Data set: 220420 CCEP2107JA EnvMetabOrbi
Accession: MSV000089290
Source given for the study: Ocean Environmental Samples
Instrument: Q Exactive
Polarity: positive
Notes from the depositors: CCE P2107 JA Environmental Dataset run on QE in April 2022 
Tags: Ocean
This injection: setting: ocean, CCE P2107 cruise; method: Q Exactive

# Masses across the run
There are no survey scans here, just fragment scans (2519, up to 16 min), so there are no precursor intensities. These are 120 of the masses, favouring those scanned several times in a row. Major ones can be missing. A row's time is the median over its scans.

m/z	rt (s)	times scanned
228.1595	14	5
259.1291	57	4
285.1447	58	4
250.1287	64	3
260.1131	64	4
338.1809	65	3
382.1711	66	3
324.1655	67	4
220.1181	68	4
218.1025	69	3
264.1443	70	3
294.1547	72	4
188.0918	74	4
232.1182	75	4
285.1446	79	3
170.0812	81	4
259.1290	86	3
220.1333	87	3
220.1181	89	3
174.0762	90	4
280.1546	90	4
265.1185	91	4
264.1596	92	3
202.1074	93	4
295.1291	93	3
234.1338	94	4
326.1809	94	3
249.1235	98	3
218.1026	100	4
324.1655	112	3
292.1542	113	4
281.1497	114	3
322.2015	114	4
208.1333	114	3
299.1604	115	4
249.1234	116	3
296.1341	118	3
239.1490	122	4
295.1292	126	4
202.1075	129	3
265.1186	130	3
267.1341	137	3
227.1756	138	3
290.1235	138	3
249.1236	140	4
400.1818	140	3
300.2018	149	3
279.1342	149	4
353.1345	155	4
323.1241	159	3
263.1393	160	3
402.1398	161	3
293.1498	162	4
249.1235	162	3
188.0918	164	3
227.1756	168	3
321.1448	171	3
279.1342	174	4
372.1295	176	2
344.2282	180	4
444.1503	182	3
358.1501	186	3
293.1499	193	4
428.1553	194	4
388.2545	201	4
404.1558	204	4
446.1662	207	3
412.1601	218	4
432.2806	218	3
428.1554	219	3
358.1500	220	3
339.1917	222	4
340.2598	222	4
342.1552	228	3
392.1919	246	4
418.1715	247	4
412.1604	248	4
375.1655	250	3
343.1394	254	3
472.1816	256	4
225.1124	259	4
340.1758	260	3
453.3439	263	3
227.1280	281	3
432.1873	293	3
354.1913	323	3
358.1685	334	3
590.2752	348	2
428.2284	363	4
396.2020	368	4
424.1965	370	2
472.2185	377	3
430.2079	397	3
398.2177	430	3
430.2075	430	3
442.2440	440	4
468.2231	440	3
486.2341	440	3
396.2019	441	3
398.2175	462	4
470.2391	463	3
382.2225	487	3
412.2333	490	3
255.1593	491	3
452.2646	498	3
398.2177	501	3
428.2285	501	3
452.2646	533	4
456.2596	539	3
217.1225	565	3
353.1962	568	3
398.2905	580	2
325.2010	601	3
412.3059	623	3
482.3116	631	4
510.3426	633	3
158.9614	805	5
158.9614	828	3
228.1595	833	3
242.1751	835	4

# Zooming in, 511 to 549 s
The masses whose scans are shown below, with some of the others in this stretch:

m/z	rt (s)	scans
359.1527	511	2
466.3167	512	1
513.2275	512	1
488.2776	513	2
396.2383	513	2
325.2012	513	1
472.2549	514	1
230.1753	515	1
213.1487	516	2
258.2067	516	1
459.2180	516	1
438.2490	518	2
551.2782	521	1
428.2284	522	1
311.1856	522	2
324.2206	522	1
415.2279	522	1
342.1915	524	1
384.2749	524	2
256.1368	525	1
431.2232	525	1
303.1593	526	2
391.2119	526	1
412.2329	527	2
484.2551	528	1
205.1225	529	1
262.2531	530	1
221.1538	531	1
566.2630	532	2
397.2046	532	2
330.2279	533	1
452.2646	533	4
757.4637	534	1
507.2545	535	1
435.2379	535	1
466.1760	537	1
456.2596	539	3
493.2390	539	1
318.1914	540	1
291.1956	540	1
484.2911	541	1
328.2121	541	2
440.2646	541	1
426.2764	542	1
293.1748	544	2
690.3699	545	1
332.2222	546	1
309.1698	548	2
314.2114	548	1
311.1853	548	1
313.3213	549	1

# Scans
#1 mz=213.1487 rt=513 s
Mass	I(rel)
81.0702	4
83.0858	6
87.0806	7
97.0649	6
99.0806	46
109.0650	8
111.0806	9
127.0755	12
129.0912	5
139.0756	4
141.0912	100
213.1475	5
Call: Ion formula C12H21O3+; adduct and structure open. Estimated probability 1.00.
Peak formulas, by exact mass: 213.1475: C12H21O3+ (precursor); 141.0912: C8H13O2+ loss of C4H8O; 139.0756: C8H11O2+ loss of C4H10O; 129.0912: C7H13O2+ loss of C5H8O; 127.0755: C7H11O2+ loss of C5H10O; 111.0806: C7H11O+; 109.0650: C7H9O+; 99.0806: C6H11O+; 97.0649: C6H9O+; 87.0806: C5H11O+; 83.0858: C6H11+; 81.0702: C6H9+

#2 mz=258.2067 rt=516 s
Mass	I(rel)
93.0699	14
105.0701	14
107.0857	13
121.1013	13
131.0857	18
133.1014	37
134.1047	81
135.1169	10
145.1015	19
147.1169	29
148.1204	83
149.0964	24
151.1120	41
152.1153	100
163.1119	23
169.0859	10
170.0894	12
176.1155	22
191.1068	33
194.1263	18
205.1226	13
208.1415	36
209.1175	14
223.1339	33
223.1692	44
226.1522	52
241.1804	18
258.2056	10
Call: Ion formula C14H28NO3+; adduct and structure open. This scan alone may not settle the call. Much of the strong signal is not assigned to this ion.

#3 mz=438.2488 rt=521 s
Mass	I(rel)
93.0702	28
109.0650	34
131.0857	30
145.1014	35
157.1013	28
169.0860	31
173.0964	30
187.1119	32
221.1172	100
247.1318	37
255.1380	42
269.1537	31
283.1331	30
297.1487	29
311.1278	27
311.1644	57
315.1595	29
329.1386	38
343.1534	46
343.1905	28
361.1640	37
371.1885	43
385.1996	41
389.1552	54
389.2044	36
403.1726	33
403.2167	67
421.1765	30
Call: Likely formula C23H32O7 ([M+NH4]+, ion C23H36NO7+). Estimated probability 0.93.
Peak formulas, by exact mass: 361.1640: C20H25O6+; 343.1905: C21H27O4+; 343.1534: C20H23O5+; 311.1644: C20H23O3+; 221.1172: C13H17O3+; 187.1119: C13H15O+; 173.0964: C12H13O+; 169.0860: C9H13O3+; 157.1013: C12H13+; 145.1014: C11H13+; 131.0857: C10H11+; 109.0650: C7H9O+; 93.0702: C7H9+

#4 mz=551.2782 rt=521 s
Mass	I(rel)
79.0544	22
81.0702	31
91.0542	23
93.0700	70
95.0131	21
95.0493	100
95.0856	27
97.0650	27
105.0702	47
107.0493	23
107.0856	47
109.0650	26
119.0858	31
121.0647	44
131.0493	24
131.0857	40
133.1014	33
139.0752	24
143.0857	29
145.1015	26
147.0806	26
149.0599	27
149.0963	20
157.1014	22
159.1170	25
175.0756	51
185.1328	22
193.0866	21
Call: Formula C28H39NO7S ([M+NH4]+), rings plus double bonds: 10. No structure assigned.
Peak formulas, by exact mass: 193.0866: C11H13O3+; 185.1328: C14H17+; 175.0756: C11H11O2+; 159.1170: C12H15+; 157.1014: C12H13+; 149.0963: C10H13O+; 149.0599: C9H9O2+; 147.0806: C10H11O+; 145.1015: C11H13+; 143.0857: C11H11+; 139.0752: C8H11O2+; 133.1014: C10H13+; 131.0857: C10H11+; 131.0493: C9H7O+; 121.0647: C8H9O+; 119.0858: C9H11+; 109.0650: C7H9O+; 107.0856: C8H11+; 107.0493: C7H7O+; 105.0702: C8H9+; 97.0650: C6H9O+; 95.0856: C7H11+; 95.0493: C6H7O+; 95.0131: C5H3O2+; 93.0700: C7H9+; 91.0542: C7H7+; 81.0702: C6H9+; 79.0544: C6H7+

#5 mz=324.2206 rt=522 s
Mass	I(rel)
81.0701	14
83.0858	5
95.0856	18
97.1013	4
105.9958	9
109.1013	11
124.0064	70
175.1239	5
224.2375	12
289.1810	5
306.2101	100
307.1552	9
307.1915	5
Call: Likely formula C15H33NO4S ([M+H]+, ion C15H34NO4S+). Estimated probability 0.96. Class: Organic sulfonic acids and derivatives.
Chance of each structure for C15H33NO4S [M+H]+: CCCCCCCCCCCCC(O)C(N)CS(=O)(=O)O (in silico), p=0.13; CC(C)CCCCCCCCCC(O)C(N)CS(=O)(=O)O (in silico), p=0.03; none of these, p=0.84
Peak formulas, by exact mass: 306.2101: C15H32NO3S+ loss of H2O; 224.2375: C15H30N+; 124.0064: C2H6NO3S+; 109.1013: C8H13+; 105.9958: C2H4NO2S+; 97.1013: C7H13+; 95.0856: C7H11+; 83.0858: C6H11+; 81.0701: C6H9+

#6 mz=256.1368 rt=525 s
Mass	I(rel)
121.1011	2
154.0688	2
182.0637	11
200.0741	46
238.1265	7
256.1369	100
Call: Ion formula C13H22NO2S+; adduct and structure open. Estimated probability 1.00.
Peak formulas, by exact mass: 256.1369: C13H22NO2S+ (precursor); 238.1265: C13H20NOS+ loss of H2O; 200.0741: C9H14NO2S+ loss of C4H8; 182.0637: C9H12NOS+ loss of C4H10O; 154.0688: C8H12NS+; 121.1011: C9H13+

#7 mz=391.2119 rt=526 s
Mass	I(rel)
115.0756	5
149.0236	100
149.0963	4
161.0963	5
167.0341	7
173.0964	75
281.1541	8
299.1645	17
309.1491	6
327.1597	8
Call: Ion formula C22H31O6+; adduct and structure open. Estimated probability 0.99.
Peak formulas, by exact mass: 327.1597: C20H23O4+; 309.1491: C20H21O3+; 299.1645: C19H23O3+ loss of C3H8O3; 281.1541: C19H21O2+; 173.0964: C12H13O+; 167.0341: C8H7O4+; 161.0963: C11H13O+; 149.0963: C10H13O+; 149.0236: C8H5O3+; 115.0756: C6H11O2+

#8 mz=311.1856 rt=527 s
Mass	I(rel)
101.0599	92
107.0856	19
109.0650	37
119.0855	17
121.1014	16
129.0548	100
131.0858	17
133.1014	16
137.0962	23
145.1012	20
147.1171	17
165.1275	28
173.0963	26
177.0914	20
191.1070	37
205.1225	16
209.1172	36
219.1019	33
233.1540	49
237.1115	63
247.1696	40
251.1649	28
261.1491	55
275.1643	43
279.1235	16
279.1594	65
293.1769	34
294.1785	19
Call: Likely formula C17H26O5 ([M+H]+, ion C17H27O5+). Estimated probability 0.78.
Peak formulas, by exact mass: 279.1594: C16H23O4+ loss of CH4O; 275.1643: C17H23O3+ loss of 2 H2O; 261.1491: C16H21O3+; 251.1649: C15H23O3+ loss of C2H4O2; 247.1696: C16H23O2+ loss of CH2O2 + H2O; 237.1115: C13H17O4+ loss of C4H10O; 233.1540: C15H21O2+ loss of C2H6O3; 209.1172: C12H17O3+; 205.1225: C13H17O2+; 191.1070: C12H15O2+; 177.0914: C11H13O2+; 165.1275: C11H17O+; 147.1171: C11H15+; 145.1012: C11H13+; 137.0962: C9H13O+; 133.1014: C10H13+; 131.0858: C10H11+; 129.0548: C6H9O3+; 121.1014: C9H13+; 119.0855: C9H11+; 109.0650: C7H9O+; 107.0856: C8H11+; 101.0599: C5H9O2+

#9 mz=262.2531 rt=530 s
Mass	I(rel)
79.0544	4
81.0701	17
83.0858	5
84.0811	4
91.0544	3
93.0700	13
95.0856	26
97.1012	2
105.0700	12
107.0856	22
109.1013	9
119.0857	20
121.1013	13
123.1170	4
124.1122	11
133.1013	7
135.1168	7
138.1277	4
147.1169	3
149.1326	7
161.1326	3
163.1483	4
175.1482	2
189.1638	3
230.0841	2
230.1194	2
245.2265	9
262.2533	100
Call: Ion formula C18H32N+; adduct and structure open. Estimated probability 1.00.
Peak formulas, by exact mass: 262.2533: C18H32N+ (precursor); 245.2265: C18H29+ loss of NH3; 189.1638: C14H21+ loss of C4H11N; 175.1482: C13H19+ loss of C5H13N; 163.1483: C12H19+ loss of C6H13N; 161.1326: C12H17+; 149.1326: C11H17+; 147.1169: C11H15+; 138.1277: C9H16N+; 135.1168: C10H15+; 133.1013: C10H13+; 124.1122: C8H14N+; 123.1170: C9H15+; 121.1013: C9H13+; 119.0857: C9H11+; 109.1013: C8H13+; 107.0856: C8H11+; 105.0700: C8H9+; 97.1012: C7H13+; 95.0856: C7H11+; 93.0700: C7H9+; 91.0544: C7H7+; 84.0811: C5H10N+; 83.0858: C6H11+; 81.0701: C6H9+; 79.0544: C6H7+

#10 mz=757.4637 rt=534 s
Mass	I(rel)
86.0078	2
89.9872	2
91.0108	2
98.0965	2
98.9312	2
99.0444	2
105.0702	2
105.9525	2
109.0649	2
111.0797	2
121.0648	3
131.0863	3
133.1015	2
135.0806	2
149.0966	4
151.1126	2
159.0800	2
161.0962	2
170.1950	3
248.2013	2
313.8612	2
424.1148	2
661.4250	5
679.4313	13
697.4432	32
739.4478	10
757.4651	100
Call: Best ion formula, uncertain: C42H65N2O10+. Estimated probability 0.87.
Chance of each structure for C42H64N2O10 [M+H]+: CNCCNCC1(O)C2OC(=O)C=C2C2C(CC3(O)C2(C)CCC2C3(O)CC3CC(C(C)C4CCCC4)CCC4C(O)CCC2(C=O)C34OC(C)=O)C1O (in silico), p=0.05; CNCCNCC1(O)C2OC(=O)C=C2C2C(CC3(OC(C)=O)C2(C)CCC2C3(O)CC3CC(C(C)C4CCCC4)CCC4C(O)CCC2(C=O)C34O)C1O (in silico), p=0.03; CNCCNCC1(O)C2OC(=O)C=C2C2C(CC3(O)C2(C)CCC2C3(O)CC3CC(C(C)C4CCCC4)CCC4C(OC(C)=O)CCC2(C=O)C34O)C1O (in silico), p=0.03; none of these, p=0.89
Peak formulas, by exact mass: 757.4651: C42H65N2O10+ (precursor); 697.4432: C40H61N2O8+ loss of C2H4O2; 679.4313: C40H59N2O7+ loss of C2H6O3; 248.2013: C16H26NO+; 161.0962: C11H13O+; 159.0800: C11H11O+; 151.1126: C10H15O+; 149.0966: C10H13O+; 135.0806: C9H11O+; 133.1015: C10H13+; 131.0863: C10H11+; 121.0648: C8H9O+; 111.0797: C7H11O+; 109.0649: C7H9O+; 105.0702: C8H9+; 99.0444: C5H7O2+; 98.0965: C6H12N+

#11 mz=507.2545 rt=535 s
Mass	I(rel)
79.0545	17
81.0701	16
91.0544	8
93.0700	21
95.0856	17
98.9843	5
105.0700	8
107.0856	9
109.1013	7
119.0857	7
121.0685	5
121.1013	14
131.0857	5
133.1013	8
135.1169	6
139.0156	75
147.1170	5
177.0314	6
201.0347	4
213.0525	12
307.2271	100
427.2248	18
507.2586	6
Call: By mass alone: 135.1169 C10H15+, 133.1013 C10H13+, 121.1013 C9H13+, 119.0857 C9H11+, 109.1013 C8H13+, 107.0856 C8H11+, 105.0700 C8H9+, 95.0856 C7H11+, 93.0700 C7H9+, 91.0544 C7H7+, 81.0701 C6H9+, 79.0545 C6H7+.

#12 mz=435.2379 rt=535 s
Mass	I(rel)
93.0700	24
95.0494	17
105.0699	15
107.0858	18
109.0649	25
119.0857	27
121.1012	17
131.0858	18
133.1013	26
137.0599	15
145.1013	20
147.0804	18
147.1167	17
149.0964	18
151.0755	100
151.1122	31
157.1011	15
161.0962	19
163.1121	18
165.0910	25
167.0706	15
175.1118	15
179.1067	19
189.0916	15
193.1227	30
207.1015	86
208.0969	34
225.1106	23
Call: Ion formula C24H35O7+; adduct and structure open. Estimated probability 0.99.
Peak formulas, by exact mass: 207.1015: C12H15O3+; 193.1227: C12H17O2+; 189.0916: C12H13O2+; 179.1067: C11H15O2+; 175.1118: C12H15O+; 167.0706: C9H11O3+; 165.0910: C10H13O2+; 163.1121: C11H15O+; 161.0962: C11H13O+; 157.1011: C12H13+; 151.1122: C10H15O+; 151.0755: C9H11O2+; 149.0964: C10H13O+; 147.1167: C11H15+; 147.0804: C10H11O+; 145.1013: C11H13+; 137.0599: C8H9O2+; 133.1013: C10H13+; 131.0858: C10H11+; 121.1012: C9H13+; 119.0857: C9H11+; 109.0649: C7H9O+; 107.0858: C8H11+; 105.0699: C8H9+; 95.0494: C6H7O+; 93.0700: C7H9+

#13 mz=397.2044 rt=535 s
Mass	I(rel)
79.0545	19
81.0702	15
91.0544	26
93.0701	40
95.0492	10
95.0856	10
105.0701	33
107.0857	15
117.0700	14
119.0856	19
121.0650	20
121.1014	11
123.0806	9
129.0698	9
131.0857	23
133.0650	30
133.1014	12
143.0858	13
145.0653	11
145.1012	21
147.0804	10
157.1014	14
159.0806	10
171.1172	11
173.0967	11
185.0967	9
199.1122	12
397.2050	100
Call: Tentative formulas, best first: C21H33O5S+, score 0.76; C24H30ClN2O+, score 0.18. Under C21H33O5S+: fragment formulas: 199.1122 C14H15O+, 185.0967 C13H13O+, 173.0967 C12H13O+, 171.1172 C13H15+, 159.0806 C11H11O+, 157.1014 C12H13+, 147.0804 C10H11O+, 145.1012 C11H13+, 145.0653 C10H9O+, 143.0858 C11H11+, 133.1014 C10H13+, 133.0650 C9H9O+, 131.0857 C10H11+, 129.0698 C10H9+, 123.0806 C8H11O+, 121.1014 C9H13+, 121.0650 C8H9O+, 119.0856 C9H11+, 117.0700 C9H9+, 107.0857 C8H11+, 105.0701 C8H9+, 95.0856 C7H11+, 95.0492 C6H7O+, 93.0701 C7H9+, 91.0544 C7H7+, 81.0702 C6H9+, 79.0545 C6H7+.

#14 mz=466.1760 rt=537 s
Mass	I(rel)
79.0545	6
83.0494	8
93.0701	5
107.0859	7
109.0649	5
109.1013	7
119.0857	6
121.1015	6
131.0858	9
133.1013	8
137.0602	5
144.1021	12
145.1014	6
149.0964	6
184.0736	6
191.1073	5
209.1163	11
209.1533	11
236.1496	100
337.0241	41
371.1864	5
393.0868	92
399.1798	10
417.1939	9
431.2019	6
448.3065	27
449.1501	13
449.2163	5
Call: Best ion formula, uncertain: C20H28N5O6S+. Estimated probability 0.56.
Peak formulas, by exact mass: 449.1501: C20H25N4O6S+ loss of NH3; 393.0868: C16H17N4O6S+ loss of C4H11N; 337.0241: C12H9N4O6S+; 236.1496: C10H22NO5+; 209.1533: C13H21O2+; 209.1163: C10H15N3O2+•; 191.1073: C12H15O2+; 149.0964: C10H13O+; 145.1014: C11H13+; 144.1021: C7H14NO2+; 137.0602: C8H9O2+; 133.1013: C10H13+; 131.0858: C10H11+; 121.1015: C9H13+; 119.0857: C9H11+; 109.1013: C8H13+; 109.0649: C7H9O+; 107.0859: C8H11+; 93.0701: C7H9+; 83.0494: C5H7O+; 79.0545: C6H7+

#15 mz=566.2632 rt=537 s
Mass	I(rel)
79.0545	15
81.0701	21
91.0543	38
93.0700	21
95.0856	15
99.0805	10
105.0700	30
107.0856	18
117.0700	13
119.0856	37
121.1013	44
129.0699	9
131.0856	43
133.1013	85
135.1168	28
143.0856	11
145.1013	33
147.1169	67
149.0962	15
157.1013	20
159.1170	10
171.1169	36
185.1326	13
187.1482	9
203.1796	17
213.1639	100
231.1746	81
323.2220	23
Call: A weak lead: SQMG 16:4, C25H40O11S, [M+NH4]+. Estimated probability 0.56.
Peak formulas, by exact mass: 323.2220: C19H31O4+; 231.1746: C16H23O+; 213.1639: C16H21+; 203.1796: C15H23+; 187.1482: C14H19+; 185.1326: C14H17+; 171.1169: C13H15+; 159.1170: C12H15+; 157.1013: C12H13+; 149.0962: C10H13O+; 147.1169: C11H15+; 145.1013: C11H13+; 143.0856: C11H11+; 135.1168: C10H15+; 133.1013: C10H13+; 131.0856: C10H11+; 129.0699: C10H9+; 121.1013: C9H13+; 119.0856: C9H11+; 117.0700: C9H9+; 107.0856: C8H11+; 105.0700: C8H9+; 99.0805: C6H11O+; 95.0856: C7H11+; 93.0700: C7H9+; 91.0543: C7H7+; 81.0701: C6H9+; 79.0545: C6H7+

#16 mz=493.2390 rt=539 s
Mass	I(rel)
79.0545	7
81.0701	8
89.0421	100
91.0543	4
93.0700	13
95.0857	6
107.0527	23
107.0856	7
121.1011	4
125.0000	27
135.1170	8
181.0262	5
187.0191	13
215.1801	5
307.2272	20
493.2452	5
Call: By mass alone: 135.1170 C10H15+, 107.0856 C8H11+, 95.0857 C7H11+, 93.0700 C7H9+, 81.0701 C6H9+, 79.0545 C6H7+.

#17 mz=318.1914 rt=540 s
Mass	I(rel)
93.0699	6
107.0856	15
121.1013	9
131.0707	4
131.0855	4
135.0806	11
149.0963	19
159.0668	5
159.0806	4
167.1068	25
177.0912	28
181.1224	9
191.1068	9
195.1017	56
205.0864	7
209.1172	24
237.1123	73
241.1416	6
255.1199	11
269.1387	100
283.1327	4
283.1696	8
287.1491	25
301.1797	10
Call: Likely formula C15H24O6 ([M+NH4]+, ion C15H28NO6+). Estimated probability 0.96.
Peak formulas, by exact mass: 287.1491: C14H23O6+ loss of CH5N; 269.1387: C14H21O5+; 237.1123: C13H17O4+; 209.1172: C12H17O3+; 205.0864: C12H13O3+; 191.1068: C12H15O2+; 181.1224: C11H17O2+; 167.1068: C10H15O2+; 159.0806: C11H11O+; 149.0963: C10H13O+; 135.0806: C9H11O+; 131.0855: C10H11+; 131.0707: C6H11O3+; 121.1013: C9H13+; 107.0856: C8H11+; 93.0699: C7H9+

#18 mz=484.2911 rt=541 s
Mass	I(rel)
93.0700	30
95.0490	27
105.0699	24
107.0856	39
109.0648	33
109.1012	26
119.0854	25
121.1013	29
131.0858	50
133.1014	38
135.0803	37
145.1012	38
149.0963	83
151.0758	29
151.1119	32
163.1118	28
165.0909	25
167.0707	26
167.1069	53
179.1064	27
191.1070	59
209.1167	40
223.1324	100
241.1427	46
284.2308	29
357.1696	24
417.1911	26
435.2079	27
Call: Likely formula C25H38O8 ([M+NH4]+, ion C25H42NO8+). Estimated probability 0.97.
Peak formulas, by exact mass: 241.1427: C13H21O4+; 223.1324: C13H19O3+; 209.1167: C12H17O3+; 191.1070: C12H15O2+; 179.1064: C11H15O2+; 167.1069: C10H15O2+; 167.0707: C9H11O3+; 165.0909: C10H13O2+; 163.1118: C11H15O+; 151.1119: C10H15O+; 151.0758: C9H11O2+; 149.0963: C10H13O+; 145.1012: C11H13+; 135.0803: C9H11O+; 133.1014: C10H13+; 131.0858: C10H11+; 121.1013: C9H13+; 119.0854: C9H11+; 109.1012: C8H13+; 109.0648: C7H9O+; 107.0856: C8H11+; 105.0699: C8H9+; 95.0490: C6H7O+; 93.0700: C7H9+

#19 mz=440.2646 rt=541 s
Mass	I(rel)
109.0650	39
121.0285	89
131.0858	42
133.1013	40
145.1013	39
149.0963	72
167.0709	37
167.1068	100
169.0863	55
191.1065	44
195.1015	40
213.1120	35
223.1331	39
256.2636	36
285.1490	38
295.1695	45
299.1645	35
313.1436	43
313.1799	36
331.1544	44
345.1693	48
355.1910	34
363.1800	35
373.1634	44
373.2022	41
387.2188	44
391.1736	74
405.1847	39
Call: Best ion formula, uncertain: C23H38NO7+. Estimated probability 0.78.
Peak formulas, by exact mass: 373.2022: C22H29O5+; 363.1800: C20H27O6+; 355.1910: C22H27O4+; 345.1693: C20H25O5+; 313.1799: C20H25O3+; 295.1695: C20H23O2+; 256.2636: C16H34NO+; 223.1331: C13H19O3+; 213.1120: C11H17O4+; 195.1015: C11H15O3+; 191.1065: C12H15O2+; 169.0863: C9H13O3+; 167.1068: C10H15O2+; 167.0709: C9H11O3+; 149.0963: C10H13O+; 145.1013: C11H13+; 133.1013: C10H13+; 131.0858: C10H11+; 121.0285: C7H5O2+; 109.0650: C7H9O+

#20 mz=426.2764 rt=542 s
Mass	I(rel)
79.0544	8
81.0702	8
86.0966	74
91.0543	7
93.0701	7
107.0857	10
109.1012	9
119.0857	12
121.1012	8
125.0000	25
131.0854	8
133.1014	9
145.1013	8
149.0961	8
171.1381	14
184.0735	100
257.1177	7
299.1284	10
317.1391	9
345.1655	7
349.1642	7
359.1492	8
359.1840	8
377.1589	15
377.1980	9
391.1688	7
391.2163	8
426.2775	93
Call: By mass alone: 171.1381 C10H19O2+, 149.0961 C10H13O+, 145.1013 C11H13+, 133.1014 C10H13+, 131.0854 C10H11+, 121.1012 C9H13+, 119.0857 C9H11+, 109.1012 C8H13+, 107.0857 C8H11+, 93.0701 C7H9+, 91.0543 C7H7+, 86.0966 C5H12N+, 81.0702 C6H9+, 79.0544 C6H7+.

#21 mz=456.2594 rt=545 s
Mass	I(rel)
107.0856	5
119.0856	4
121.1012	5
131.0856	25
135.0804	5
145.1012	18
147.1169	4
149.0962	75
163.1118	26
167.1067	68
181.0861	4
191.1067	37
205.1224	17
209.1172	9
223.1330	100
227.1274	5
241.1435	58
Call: Likely formula C23H34O8 ([M+NH4]+, ion C23H38NO8+). Estimated probability 0.99.
Peak formulas, by exact mass: 241.1435: C13H21O4+; 227.1274: C12H19O4+; 223.1330: C13H19O3+; 209.1172: C12H17O3+; 205.1224: C13H17O2+; 191.1067: C12H15O2+; 181.0861: C10H13O3+; 167.1067: C10H15O2+; 163.1118: C11H15O+; 149.0962: C10H13O+; 147.1169: C11H15+; 145.1012: C11H13+; 135.0804: C9H11O+; 131.0856: C10H11+; 121.1012: C9H13+; 119.0856: C9H11+; 107.0856: C8H11+

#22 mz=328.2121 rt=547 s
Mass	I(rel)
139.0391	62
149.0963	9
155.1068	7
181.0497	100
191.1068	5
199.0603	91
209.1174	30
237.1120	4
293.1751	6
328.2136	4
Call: Likely formula C17H26O5 ([M+NH4]+, ion C17H30NO5+). Estimated probability 0.87.
Peak formulas, by exact mass: 328.2136: C17H30NO5+ (precursor); 293.1751: C17H25O4+ loss of H2O + NH3; 209.1174: C12H17O3+; 199.0603: C9H11O5+; 155.1068: C9H15O2+; 149.0963: C10H13O+; 139.0391: C7H7O3+

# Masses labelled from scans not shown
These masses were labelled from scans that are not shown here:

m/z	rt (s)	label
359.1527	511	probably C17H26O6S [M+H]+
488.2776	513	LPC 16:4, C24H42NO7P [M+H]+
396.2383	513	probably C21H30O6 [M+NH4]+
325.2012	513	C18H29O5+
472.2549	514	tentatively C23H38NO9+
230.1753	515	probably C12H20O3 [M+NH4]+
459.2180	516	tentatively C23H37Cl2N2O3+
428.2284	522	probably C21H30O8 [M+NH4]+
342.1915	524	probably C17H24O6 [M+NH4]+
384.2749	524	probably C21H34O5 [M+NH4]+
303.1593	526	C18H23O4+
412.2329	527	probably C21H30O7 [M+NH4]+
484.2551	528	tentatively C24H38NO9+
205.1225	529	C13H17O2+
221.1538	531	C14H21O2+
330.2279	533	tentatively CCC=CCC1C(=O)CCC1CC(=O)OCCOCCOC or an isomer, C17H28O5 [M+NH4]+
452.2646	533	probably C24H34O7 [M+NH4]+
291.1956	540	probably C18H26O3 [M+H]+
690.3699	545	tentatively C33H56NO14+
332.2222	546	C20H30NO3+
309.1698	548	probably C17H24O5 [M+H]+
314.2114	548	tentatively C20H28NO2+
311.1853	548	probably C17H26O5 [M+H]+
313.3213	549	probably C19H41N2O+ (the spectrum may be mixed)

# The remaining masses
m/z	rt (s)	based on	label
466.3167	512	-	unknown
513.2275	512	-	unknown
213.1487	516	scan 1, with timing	probably [M+H]+ of the molecule that gives 230.1753 (C12H20O3)
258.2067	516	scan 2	probably C14H28NO3+ (the spectrum may be mixed)
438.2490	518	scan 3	probably C23H32O7 [M+NH4]+
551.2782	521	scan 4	probably C28H39NO7S [M+NH4]+
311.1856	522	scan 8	probably C17H26O5 [M+H]+
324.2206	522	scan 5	probably C15H33NO4S [M+H]+
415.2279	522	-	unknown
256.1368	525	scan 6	C13H22NO2S+
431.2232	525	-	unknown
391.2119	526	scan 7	C22H31O6+
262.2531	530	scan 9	C18H32N+
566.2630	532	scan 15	tentatively SQMG 16:4, C25H40O11S [M+NH4]+
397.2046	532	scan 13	unknown
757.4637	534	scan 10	tentatively C42H65N2O10+
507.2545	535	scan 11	unknown
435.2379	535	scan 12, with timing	probably [M+H]+ of the molecule that gives 452.2646 (C24H34O7)
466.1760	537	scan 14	tentatively C20H28N5O6S+
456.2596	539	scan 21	probably C23H34O8 [M+NH4]+
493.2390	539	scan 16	unknown
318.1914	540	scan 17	probably C15H24O6 [M+NH4]+
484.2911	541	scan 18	probably C25H38O8 [M+NH4]+
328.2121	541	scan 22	probably C17H26O5 [M+NH4]+
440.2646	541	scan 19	tentatively C23H38NO7+
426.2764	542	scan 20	unknown
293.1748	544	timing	probably [M+H-H2O]+ of the molecule that gives 328.2121 (C17H26O5)

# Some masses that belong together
- At 515 s, 2 masses probably come from one molecule, C12H20O3: 230.1753 [M+NH4]+ and 213.1487 [M+H]+.
- At 533 s, 2 masses probably come from one molecule, C24H34O7: 452.2646 [M+NH4]+ and 435.2379 [M+H]+.
- At 541 s, 2 masses probably come from one molecule, C17H26O5: 328.2121 [M+NH4]+ and 293.1748 [M+H-H2O]+.